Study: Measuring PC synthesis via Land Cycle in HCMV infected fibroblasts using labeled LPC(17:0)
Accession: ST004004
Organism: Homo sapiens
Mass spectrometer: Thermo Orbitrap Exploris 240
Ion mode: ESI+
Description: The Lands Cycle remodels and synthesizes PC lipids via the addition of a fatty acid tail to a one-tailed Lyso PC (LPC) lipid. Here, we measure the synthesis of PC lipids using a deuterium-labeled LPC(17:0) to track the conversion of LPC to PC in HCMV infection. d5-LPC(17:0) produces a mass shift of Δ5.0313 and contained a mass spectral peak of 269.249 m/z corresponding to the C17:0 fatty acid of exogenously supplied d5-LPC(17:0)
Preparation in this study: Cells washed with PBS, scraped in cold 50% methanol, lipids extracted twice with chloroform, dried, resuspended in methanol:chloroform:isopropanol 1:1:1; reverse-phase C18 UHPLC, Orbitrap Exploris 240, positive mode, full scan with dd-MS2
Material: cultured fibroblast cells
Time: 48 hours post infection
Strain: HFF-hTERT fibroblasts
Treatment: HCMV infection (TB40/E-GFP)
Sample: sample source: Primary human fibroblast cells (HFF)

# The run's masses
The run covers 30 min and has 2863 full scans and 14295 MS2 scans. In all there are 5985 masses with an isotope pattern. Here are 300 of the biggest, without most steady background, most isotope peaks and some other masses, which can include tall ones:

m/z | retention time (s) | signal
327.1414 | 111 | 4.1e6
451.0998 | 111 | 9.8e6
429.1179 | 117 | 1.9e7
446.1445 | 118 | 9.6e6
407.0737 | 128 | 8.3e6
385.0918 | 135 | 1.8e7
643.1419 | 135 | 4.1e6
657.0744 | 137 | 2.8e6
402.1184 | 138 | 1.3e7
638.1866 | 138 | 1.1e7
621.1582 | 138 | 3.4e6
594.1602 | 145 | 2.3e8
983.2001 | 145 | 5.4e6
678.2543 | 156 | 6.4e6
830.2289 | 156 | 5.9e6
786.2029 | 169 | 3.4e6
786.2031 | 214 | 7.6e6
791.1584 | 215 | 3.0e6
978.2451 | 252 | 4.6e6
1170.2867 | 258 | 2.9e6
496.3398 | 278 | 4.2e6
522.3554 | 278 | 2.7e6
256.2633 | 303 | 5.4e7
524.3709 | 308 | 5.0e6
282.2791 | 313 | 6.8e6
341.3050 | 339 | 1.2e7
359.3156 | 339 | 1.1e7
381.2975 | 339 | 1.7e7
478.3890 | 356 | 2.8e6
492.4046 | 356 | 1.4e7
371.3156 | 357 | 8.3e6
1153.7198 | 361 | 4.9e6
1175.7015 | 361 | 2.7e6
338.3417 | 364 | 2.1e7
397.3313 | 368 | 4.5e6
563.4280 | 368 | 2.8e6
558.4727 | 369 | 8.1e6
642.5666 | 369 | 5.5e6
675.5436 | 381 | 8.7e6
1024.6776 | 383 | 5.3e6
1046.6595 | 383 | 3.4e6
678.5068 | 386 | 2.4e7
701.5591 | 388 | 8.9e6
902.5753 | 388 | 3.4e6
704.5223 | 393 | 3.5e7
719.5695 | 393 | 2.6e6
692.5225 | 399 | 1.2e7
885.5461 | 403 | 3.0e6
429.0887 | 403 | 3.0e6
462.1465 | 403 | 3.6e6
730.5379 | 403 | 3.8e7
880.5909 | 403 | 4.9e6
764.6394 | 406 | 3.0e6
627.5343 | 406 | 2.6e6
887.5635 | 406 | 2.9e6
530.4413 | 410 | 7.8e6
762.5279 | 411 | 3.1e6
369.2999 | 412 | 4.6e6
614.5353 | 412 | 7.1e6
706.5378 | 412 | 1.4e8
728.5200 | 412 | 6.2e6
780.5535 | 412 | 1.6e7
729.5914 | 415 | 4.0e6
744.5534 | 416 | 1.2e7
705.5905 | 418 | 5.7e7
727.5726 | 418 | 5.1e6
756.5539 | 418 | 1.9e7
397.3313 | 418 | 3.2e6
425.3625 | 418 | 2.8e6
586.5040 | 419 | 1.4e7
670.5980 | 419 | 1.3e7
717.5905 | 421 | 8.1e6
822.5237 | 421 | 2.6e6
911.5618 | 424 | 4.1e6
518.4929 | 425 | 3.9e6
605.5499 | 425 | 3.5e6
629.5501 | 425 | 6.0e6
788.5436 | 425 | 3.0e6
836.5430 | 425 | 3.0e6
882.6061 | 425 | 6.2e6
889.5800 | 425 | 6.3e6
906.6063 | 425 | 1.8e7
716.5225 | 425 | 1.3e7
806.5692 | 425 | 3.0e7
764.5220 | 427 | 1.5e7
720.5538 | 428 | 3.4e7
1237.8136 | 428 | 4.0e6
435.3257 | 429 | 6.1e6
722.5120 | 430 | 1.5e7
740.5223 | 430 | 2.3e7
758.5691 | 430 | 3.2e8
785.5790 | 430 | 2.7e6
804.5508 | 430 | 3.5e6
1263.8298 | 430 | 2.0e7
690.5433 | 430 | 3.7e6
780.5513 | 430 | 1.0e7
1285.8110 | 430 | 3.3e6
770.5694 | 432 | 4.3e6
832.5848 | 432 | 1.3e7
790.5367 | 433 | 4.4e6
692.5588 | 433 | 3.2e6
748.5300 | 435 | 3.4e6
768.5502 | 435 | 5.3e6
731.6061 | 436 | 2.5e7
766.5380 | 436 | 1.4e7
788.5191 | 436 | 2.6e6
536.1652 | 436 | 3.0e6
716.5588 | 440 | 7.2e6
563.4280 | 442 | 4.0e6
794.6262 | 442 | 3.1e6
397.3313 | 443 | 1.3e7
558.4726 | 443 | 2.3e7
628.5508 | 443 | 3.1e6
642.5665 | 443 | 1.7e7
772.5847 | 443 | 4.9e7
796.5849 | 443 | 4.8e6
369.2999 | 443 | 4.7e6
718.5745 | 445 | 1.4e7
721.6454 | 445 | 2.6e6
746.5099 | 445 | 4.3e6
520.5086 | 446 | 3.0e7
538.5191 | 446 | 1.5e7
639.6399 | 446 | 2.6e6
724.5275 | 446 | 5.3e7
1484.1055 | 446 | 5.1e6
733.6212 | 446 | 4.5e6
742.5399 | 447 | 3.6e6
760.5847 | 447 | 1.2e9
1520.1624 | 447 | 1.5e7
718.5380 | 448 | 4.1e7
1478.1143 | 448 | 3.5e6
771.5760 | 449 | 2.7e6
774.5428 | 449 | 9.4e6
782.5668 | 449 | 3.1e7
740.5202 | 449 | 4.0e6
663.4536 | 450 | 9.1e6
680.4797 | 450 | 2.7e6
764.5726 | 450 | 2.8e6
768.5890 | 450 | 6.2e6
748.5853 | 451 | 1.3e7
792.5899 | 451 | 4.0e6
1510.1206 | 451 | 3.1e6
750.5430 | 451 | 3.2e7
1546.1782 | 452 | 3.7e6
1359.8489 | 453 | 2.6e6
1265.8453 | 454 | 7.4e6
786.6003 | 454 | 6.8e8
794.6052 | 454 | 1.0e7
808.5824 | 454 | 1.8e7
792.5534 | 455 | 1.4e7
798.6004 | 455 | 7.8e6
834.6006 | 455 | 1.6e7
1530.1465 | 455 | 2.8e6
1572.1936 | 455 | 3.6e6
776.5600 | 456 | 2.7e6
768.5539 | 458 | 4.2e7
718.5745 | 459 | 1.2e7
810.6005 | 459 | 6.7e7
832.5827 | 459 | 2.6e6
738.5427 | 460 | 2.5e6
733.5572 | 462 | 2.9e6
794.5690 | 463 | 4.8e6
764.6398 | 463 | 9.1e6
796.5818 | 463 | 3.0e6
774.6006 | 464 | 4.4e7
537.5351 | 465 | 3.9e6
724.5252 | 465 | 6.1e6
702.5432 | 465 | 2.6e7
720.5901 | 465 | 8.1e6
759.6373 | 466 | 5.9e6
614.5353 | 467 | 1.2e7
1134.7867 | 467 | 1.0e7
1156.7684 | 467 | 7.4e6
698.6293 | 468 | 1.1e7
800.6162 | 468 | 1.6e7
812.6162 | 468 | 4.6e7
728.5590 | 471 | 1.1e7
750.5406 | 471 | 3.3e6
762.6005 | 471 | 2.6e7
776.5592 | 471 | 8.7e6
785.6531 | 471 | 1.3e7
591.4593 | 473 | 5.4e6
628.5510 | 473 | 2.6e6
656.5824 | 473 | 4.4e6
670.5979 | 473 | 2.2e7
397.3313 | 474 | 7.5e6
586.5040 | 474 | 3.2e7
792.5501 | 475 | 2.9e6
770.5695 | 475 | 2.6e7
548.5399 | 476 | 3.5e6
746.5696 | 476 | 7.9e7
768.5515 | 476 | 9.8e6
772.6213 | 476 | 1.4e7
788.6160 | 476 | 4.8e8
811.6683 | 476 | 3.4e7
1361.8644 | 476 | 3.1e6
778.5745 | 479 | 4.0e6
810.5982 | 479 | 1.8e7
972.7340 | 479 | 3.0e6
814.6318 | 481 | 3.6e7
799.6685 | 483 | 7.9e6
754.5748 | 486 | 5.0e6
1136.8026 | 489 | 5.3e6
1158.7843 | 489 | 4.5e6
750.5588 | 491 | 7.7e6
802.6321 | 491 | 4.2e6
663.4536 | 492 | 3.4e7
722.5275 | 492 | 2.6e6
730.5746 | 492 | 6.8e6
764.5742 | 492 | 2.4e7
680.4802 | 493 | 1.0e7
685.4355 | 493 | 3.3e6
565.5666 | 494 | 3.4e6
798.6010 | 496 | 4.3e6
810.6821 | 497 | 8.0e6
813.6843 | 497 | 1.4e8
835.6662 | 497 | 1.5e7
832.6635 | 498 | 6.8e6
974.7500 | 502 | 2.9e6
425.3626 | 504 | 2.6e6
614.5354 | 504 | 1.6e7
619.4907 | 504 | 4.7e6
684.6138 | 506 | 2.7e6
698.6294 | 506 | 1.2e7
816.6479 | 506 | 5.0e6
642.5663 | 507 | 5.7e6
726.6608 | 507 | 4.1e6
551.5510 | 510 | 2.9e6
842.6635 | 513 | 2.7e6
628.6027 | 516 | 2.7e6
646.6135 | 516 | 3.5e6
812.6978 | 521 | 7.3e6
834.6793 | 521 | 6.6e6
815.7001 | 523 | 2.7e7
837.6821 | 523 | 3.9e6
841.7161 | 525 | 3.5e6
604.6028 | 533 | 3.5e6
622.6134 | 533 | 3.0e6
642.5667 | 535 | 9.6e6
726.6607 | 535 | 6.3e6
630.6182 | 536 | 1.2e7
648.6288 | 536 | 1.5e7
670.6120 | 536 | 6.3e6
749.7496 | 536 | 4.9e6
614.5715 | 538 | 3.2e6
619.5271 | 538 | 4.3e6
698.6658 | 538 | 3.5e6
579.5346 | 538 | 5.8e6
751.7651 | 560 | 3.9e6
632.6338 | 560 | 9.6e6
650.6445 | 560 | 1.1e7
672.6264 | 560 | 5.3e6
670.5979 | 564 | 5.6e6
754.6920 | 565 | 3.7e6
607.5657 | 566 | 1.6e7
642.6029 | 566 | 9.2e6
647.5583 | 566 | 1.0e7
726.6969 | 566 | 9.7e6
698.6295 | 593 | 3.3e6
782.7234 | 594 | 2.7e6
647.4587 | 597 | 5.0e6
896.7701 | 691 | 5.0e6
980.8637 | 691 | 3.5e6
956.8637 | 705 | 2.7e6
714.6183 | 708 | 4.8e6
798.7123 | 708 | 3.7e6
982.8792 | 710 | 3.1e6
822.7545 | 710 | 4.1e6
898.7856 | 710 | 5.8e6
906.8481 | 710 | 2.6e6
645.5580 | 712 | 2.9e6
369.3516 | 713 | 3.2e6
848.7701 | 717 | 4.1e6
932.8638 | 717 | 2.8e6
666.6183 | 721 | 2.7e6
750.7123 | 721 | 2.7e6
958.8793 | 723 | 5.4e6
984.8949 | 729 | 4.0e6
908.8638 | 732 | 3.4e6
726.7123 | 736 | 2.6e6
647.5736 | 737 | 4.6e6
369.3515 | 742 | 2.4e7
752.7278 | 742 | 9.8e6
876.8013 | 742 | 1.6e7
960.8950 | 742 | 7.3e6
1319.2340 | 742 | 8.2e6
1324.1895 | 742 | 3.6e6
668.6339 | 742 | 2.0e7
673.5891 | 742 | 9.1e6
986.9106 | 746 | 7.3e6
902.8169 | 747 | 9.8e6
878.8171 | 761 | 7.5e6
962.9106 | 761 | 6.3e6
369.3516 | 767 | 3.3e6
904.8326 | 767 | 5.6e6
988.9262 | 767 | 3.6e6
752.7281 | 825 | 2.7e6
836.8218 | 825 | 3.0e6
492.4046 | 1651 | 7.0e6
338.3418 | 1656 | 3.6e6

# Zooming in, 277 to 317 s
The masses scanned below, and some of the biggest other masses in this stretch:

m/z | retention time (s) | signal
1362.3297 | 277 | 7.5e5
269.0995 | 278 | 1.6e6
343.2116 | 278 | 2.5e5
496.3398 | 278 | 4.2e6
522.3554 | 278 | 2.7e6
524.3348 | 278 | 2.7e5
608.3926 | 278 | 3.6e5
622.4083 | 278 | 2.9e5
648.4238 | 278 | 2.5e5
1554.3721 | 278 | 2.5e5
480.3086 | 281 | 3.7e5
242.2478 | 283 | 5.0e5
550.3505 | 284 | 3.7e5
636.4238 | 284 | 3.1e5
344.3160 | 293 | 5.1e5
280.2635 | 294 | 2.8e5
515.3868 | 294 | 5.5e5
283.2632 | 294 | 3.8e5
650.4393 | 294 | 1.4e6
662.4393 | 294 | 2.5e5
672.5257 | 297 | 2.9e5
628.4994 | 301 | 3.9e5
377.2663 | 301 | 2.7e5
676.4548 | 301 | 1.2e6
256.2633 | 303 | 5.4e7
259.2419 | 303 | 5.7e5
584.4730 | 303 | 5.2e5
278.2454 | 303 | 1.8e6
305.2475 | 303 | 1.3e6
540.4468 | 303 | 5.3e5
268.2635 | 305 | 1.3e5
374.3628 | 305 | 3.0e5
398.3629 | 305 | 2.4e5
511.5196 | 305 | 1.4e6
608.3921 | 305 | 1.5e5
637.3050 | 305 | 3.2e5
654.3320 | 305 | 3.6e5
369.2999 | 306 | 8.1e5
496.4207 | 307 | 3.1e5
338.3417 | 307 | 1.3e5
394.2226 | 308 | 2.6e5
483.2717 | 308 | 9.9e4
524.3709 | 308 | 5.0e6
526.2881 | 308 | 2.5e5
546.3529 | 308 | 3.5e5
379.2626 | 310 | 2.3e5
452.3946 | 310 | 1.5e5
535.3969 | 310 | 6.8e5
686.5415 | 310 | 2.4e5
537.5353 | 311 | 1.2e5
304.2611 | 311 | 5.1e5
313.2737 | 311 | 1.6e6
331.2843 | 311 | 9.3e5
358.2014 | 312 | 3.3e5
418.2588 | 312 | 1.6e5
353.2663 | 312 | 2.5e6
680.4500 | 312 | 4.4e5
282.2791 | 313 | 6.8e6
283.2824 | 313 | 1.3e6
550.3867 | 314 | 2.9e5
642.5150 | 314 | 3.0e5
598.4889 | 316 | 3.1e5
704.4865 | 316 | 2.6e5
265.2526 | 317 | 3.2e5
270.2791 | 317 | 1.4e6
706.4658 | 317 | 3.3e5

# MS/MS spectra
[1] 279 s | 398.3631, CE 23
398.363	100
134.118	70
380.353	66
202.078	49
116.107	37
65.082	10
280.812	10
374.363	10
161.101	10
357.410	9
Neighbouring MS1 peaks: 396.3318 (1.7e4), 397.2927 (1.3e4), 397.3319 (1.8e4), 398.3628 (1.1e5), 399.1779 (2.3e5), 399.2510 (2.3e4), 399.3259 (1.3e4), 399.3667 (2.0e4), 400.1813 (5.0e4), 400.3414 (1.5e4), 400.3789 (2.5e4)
Tentatively the lipid FA 18:1 amide of diisopropanolamine (C24H47NO3, [M+H]+). (p = 0.58).
Annotated peaks: m/z 116.107 C6H14NO+ | m/z 134.118 C6H16NO2+ | m/z 380.353 C24H46NO2+ (loss of H2O) | m/z 398.363 C24H48NO3+ (precursor)

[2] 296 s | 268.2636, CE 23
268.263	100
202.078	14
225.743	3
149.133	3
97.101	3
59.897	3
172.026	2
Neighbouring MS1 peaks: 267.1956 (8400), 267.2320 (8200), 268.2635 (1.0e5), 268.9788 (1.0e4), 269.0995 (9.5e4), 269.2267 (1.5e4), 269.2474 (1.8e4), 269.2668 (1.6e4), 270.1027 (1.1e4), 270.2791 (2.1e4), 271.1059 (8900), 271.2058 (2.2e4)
The ion is C17H34NO+. A better scan would help confirm this.

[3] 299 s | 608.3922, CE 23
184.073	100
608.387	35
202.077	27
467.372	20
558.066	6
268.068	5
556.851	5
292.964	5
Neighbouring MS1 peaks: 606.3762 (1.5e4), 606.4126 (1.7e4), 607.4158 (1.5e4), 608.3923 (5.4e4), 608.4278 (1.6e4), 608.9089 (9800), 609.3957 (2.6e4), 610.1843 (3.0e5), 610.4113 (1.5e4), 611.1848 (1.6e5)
Ion formula probably C30H59NO9P+. (p = 0.72).
Annotated peaks: m/z 184.073 C5H15NO4P+ | m/z 467.372 C28H51O5+ | m/z 608.387 C30H59NO9P+ (precursor)

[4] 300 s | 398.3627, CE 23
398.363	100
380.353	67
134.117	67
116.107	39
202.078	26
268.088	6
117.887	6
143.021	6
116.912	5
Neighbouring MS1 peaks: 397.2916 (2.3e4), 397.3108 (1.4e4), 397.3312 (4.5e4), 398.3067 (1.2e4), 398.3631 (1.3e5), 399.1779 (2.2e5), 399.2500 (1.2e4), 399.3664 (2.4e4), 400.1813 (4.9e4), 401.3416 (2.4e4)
Tentatively the lipid FA 18:1 amide of diisopropanolamine (C24H47NO3, [M+H]+). (p = 0.60).
Annotated peaks: m/z 116.107 C6H14NO+ | m/z 134.117 C6H16NO2+ | m/z 380.353 C24H46NO2+ (loss of H2O) | m/z 398.363 C24H48NO3+ (precursor)

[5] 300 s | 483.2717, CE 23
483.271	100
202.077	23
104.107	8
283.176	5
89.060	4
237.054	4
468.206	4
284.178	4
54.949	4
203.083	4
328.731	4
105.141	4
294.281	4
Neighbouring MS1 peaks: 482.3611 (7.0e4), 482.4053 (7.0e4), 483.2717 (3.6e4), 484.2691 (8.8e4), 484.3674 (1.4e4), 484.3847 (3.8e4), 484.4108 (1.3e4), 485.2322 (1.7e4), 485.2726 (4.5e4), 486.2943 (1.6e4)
Formula: undetermined. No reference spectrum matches.

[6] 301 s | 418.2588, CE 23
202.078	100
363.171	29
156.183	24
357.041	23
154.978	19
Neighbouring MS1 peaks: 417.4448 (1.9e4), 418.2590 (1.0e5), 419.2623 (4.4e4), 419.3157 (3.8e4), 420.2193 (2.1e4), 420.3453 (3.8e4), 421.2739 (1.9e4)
Ion formula probably C24H36NO5+. (p = 0.60).
Annotated peaks: m/z 202.078 C16H10+•

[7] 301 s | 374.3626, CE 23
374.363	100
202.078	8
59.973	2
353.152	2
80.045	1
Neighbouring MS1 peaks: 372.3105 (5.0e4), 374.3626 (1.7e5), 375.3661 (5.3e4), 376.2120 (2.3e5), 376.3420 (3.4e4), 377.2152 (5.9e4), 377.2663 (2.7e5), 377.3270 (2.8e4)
Ion formula probably C22H48NO3+. A better scan would help confirm this.

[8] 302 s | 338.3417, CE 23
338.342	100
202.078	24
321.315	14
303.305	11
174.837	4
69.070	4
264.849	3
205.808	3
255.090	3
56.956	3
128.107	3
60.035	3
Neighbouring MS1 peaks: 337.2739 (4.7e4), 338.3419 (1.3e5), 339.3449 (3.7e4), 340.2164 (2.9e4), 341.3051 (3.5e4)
Ion formula probably C22H44NO+.

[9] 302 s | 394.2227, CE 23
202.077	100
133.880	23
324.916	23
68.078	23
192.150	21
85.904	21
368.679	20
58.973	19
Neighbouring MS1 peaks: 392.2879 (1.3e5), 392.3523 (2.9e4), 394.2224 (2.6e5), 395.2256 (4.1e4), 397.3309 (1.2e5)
Ion formula probably C21H32NO6+. This ion alone may not settle the call.

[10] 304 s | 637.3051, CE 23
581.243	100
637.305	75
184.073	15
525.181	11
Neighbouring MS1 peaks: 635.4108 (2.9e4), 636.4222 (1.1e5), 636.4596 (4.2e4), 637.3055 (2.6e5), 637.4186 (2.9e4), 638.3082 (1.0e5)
Mass differences fit C4H8 to 581.243. Tentative formulas, best first: C28H46N4NaO11+, score 0.34. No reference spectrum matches.

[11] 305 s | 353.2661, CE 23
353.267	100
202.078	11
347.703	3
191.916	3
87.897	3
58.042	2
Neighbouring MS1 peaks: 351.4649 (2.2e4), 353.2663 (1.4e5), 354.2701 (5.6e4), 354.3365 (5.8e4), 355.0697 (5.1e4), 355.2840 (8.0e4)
Ion formula probably C19H38NaO4+. This ion alone may not settle the call.

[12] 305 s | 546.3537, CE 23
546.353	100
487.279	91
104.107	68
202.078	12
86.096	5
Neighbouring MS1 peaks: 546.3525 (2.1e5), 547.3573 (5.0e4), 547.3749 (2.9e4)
Tentatively the lipid LPC 18:0 (C26H54NO7P, [M+Na]+). (p = 0.60).
Annotated peaks: m/z 86.096 C5H12N+ | m/z 104.107 C5H14NO+ | m/z 487.279 C23H45NaO7P+ (loss of C3H9N) | m/z 546.353 C26H54NNaO7P+ (precursor)

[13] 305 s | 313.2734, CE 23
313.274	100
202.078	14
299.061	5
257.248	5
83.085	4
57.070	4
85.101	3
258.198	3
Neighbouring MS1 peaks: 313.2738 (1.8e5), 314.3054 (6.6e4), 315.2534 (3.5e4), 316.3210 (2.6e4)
The ion is C19H37O3+. A better scan would help confirm this.

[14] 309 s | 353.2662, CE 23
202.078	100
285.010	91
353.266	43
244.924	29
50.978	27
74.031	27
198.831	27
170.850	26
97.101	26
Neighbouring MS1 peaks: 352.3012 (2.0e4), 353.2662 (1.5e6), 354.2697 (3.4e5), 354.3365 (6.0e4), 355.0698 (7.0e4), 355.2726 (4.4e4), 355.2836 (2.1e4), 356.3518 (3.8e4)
Ion formula probably C19H38NaO4+. This ion alone may not settle the call. Much of the strong signal is not assigned to this ion.

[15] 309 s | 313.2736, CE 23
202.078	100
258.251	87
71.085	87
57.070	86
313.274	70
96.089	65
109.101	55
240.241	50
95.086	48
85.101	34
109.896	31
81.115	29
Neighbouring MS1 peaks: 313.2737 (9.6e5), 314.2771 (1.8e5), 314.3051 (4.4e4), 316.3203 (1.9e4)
Ion formula probably C19H37O3+.

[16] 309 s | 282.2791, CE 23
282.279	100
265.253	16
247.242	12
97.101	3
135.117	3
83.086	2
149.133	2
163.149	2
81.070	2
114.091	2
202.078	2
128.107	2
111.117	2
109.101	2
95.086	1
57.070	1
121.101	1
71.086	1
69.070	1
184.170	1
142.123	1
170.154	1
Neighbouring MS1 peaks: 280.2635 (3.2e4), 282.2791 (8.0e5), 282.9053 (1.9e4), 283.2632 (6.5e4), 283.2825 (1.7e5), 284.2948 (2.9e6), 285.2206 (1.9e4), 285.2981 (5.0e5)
Tentatively the lipid FA 18:1 amide (C18H35NO, [M+H]+). (p = 0.50).
Annotated peaks: m/z 57.070 C4H9+ | m/z 69.070 C5H9+ | m/z 71.086 C5H11+ | m/z 81.070 C6H9+ | m/z 83.086 C6H11+ | m/z 95.086 C7H11+ | m/z 97.101 C7H13+ | m/z 109.101 C8H13+ | m/z 111.117 C8H15+ | m/z 114.091 C6H12NO+ | m/z 121.101 C9H13+ | m/z 128.107 C7H14NO+ | m/z 135.117 C10H15+ | m/z 142.123 C8H16NO+ | m/z 149.133 C11H17+ | m/z 170.154 C10H20NO+ | m/z 184.170 C11H22NO+ (loss of C7H14) | m/z 247.242 C18H31+ (loss of H2O + NH3) | m/z 265.253 C18H33O+ (loss of NH3) | m/z 282.279 C18H36NO+ (precursor)

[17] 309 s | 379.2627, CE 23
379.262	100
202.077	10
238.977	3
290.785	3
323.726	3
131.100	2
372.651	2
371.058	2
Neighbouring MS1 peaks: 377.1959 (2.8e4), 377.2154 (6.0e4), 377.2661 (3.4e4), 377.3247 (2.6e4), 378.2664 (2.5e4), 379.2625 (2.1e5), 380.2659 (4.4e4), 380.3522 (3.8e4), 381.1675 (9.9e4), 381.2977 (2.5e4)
Tentative formulas, best first: C26H35O2+, score 0.15. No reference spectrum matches.

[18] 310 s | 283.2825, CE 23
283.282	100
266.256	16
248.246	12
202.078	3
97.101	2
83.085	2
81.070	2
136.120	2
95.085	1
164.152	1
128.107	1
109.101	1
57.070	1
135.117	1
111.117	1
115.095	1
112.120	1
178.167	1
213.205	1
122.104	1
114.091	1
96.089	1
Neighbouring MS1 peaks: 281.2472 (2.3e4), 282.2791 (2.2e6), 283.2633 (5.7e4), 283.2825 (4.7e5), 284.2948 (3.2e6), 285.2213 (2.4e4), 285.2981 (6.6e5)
The ion is C18H36NO+. The selected precursor is its M+1 isotope peak.

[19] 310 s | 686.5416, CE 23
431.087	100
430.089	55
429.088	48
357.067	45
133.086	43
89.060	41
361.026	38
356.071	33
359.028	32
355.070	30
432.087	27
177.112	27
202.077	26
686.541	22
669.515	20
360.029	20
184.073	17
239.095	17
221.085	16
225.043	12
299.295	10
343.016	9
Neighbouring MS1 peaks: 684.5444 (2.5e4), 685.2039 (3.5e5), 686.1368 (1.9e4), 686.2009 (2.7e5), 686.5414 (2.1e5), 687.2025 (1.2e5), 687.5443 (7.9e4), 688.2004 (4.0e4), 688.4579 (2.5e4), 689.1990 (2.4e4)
Ion formula probably C35H76NO11+. The call may need more than this one scan. The spectrum may be mixed.

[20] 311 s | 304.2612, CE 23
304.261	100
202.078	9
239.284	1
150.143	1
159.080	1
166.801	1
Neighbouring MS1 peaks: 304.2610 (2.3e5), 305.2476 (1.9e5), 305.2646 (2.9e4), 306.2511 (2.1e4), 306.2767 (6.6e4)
Appears at about the same time as scan 16, and together they fit one molecule, C18H35NO, as [M+H]+ there and [M+Na]+ here. The ion is then C18H35NNaO+.

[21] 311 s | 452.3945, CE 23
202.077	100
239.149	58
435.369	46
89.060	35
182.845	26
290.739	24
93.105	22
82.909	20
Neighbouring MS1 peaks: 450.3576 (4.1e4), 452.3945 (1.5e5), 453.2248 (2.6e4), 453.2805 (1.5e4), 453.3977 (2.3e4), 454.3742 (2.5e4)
Ion formula probably C24H54NO6+.

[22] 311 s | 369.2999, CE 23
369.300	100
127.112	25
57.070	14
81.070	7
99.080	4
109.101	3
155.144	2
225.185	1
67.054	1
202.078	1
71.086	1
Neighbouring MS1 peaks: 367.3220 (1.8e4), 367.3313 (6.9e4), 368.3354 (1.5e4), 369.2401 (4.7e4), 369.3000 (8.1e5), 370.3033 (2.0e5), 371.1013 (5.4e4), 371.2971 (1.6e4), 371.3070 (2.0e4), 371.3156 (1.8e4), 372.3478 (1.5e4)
The ion is C22H41O4+. (p = 1.00).
Annotated peaks: m/z 57.070 C4H9+ | m/z 67.054 C5H7+ | m/z 71.086 C5H11+ | m/z 81.070 C6H9+ | m/z 99.080 C6H11O+ | m/z 109.101 C8H13+ | m/z 127.112 C8H15O+ | m/z 155.144 C10H19O+ | m/z 225.185 C14H25O2+ | m/z 369.300 C22H41O4+ (precursor)

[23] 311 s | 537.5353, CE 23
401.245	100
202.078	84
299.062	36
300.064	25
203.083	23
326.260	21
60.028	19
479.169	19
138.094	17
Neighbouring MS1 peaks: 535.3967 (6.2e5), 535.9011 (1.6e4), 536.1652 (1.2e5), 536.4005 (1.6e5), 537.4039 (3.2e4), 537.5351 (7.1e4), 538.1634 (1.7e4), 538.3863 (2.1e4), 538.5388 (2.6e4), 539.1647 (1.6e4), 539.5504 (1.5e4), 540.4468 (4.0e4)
The ion is C34H69N2O2+. A better scan would help confirm this.

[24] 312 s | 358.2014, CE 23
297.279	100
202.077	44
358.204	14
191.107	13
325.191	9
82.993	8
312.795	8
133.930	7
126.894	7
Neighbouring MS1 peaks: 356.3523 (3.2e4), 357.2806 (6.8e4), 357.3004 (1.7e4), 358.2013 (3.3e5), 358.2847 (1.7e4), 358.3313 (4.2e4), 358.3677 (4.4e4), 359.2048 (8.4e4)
The ion is C21H28NO4+. A better scan would help confirm this.

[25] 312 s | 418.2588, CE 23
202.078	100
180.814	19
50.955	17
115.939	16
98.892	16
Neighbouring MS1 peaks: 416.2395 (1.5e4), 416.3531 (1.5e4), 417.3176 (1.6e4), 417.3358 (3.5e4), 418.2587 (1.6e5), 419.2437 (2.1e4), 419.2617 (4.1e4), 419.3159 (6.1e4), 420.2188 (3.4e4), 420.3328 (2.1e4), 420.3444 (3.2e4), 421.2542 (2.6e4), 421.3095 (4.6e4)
Ion formula probably C24H36NO5+. (p = 0.62).
Annotated peaks: m/z 202.078 C16H10+•

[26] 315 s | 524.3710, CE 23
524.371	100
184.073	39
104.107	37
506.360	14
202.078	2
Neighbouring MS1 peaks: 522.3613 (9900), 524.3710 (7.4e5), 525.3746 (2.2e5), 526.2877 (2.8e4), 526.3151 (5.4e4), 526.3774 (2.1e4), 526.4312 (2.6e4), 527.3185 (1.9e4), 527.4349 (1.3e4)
Elutes with scan 12, and the two masses fit one molecule, C26H54NO7P, as [M+Na]+ there and [M+H]+ here. LPC 18:0, C26H54NO7P, [M+H]+; lysophosphatidylcholine by its class-specific fragments.
Annotated peaks: m/z 104.107 C5H14NO+ | m/z 184.073 C5H15NO4P+ | m/z 506.360 C26H53NO6P+ (loss of H2O) | m/z 524.371 C26H55NO7P+ (precursor)

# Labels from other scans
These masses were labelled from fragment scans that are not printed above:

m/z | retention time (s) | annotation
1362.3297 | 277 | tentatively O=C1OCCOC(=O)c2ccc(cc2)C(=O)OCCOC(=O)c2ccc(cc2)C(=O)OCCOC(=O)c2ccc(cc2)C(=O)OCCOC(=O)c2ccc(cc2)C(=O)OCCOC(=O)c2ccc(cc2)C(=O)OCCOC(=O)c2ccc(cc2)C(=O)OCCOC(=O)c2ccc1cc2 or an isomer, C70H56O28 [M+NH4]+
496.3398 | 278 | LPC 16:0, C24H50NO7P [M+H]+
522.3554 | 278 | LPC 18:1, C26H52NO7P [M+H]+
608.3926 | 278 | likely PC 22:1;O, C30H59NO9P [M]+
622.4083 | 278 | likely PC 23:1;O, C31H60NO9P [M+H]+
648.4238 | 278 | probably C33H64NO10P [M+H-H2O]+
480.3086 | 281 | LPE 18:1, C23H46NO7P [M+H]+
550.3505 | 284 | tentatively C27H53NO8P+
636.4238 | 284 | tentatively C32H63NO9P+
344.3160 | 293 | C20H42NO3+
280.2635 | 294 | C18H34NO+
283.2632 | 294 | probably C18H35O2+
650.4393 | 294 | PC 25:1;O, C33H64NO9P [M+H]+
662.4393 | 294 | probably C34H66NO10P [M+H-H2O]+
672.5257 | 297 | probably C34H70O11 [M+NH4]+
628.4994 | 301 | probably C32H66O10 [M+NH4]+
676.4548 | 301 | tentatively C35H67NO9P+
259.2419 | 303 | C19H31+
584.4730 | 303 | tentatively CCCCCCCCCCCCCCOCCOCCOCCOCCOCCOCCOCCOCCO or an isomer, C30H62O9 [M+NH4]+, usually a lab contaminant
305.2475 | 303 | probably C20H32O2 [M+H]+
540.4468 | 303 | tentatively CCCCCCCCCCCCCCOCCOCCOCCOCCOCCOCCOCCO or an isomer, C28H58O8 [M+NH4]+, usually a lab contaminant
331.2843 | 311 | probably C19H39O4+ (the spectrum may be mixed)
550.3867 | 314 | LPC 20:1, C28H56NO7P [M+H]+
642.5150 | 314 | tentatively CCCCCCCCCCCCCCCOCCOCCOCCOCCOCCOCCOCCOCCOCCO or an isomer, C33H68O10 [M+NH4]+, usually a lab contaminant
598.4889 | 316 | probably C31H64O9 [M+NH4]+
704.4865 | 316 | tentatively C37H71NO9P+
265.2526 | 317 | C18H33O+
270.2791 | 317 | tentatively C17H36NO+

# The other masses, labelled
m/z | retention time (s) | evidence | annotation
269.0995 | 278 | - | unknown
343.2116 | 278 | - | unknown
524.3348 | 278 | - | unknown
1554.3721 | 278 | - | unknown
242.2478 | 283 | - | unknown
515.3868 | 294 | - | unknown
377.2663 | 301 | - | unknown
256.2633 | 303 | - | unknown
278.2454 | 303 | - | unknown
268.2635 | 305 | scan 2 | probably C17H34NO+
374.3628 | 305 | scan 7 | tentatively C22H48NO3+
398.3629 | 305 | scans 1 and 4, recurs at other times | tentatively FA 18:1 amide of diisopropanolamine, C24H47NO3 [M+H]+, usually a lab contaminant (perhaps background, or a peak's tail)
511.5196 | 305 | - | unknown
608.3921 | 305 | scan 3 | tentatively C30H59NO9P+
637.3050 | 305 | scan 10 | unknown
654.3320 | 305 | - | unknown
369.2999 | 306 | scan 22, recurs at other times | C22H41O4+ (perhaps background, or a peak's tail)
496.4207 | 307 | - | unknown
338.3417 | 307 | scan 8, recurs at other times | tentatively C22H44NO+ (perhaps background, or a peak's tail)
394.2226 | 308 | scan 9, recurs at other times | tentatively C21H32NO6+ (perhaps background, or a peak's tail)
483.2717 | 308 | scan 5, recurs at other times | unknown (perhaps background, or a peak's tail)
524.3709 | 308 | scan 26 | LPC 18:0, C26H54NO7P [M+H]+
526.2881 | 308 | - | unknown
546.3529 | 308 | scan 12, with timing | probably [M+Na]+ of the molecule that gives 524.3709 (LPC 18:0)
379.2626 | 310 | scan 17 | unknown
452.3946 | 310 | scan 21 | tentatively C24H54NO6+
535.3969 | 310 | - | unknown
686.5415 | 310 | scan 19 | tentatively C35H76NO11+ (the spectrum may be mixed)
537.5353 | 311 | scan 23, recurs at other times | probably C34H69N2O2+ (perhaps background, or a peak's tail)
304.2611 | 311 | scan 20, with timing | probably [M+Na]+ of the molecule that gives 282.2791 (tentatively FA 18:1 amide), usually a lab contaminant
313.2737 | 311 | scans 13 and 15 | probably C19H37O3+
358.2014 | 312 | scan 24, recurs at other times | probably C21H28NO4+ (perhaps background, or a peak's tail)
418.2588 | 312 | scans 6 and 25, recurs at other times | tentatively C24H36NO5+ (perhaps background, or a peak's tail)
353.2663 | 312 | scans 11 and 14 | tentatively C19H38NaO4+
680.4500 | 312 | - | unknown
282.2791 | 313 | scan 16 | tentatively FA 18:1 amide, C18H35NO [M+H]+, usually a lab contaminant
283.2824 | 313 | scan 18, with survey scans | probably an isotope peak of 282.2791
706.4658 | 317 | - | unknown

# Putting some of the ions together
- At 308 s, 2 masses probably come from one molecule, LPC 18:0 (C26H54NO7P): 524.3709 [M+H]+ and 546.3529 [M+Na]+.
- At 313 s, 2 masses probably come from one molecule, tentatively FA 18:1 amide (C18H35NO), usually a lab contaminant: 282.2791 [M+H]+ and 304.2611 [M+Na]+.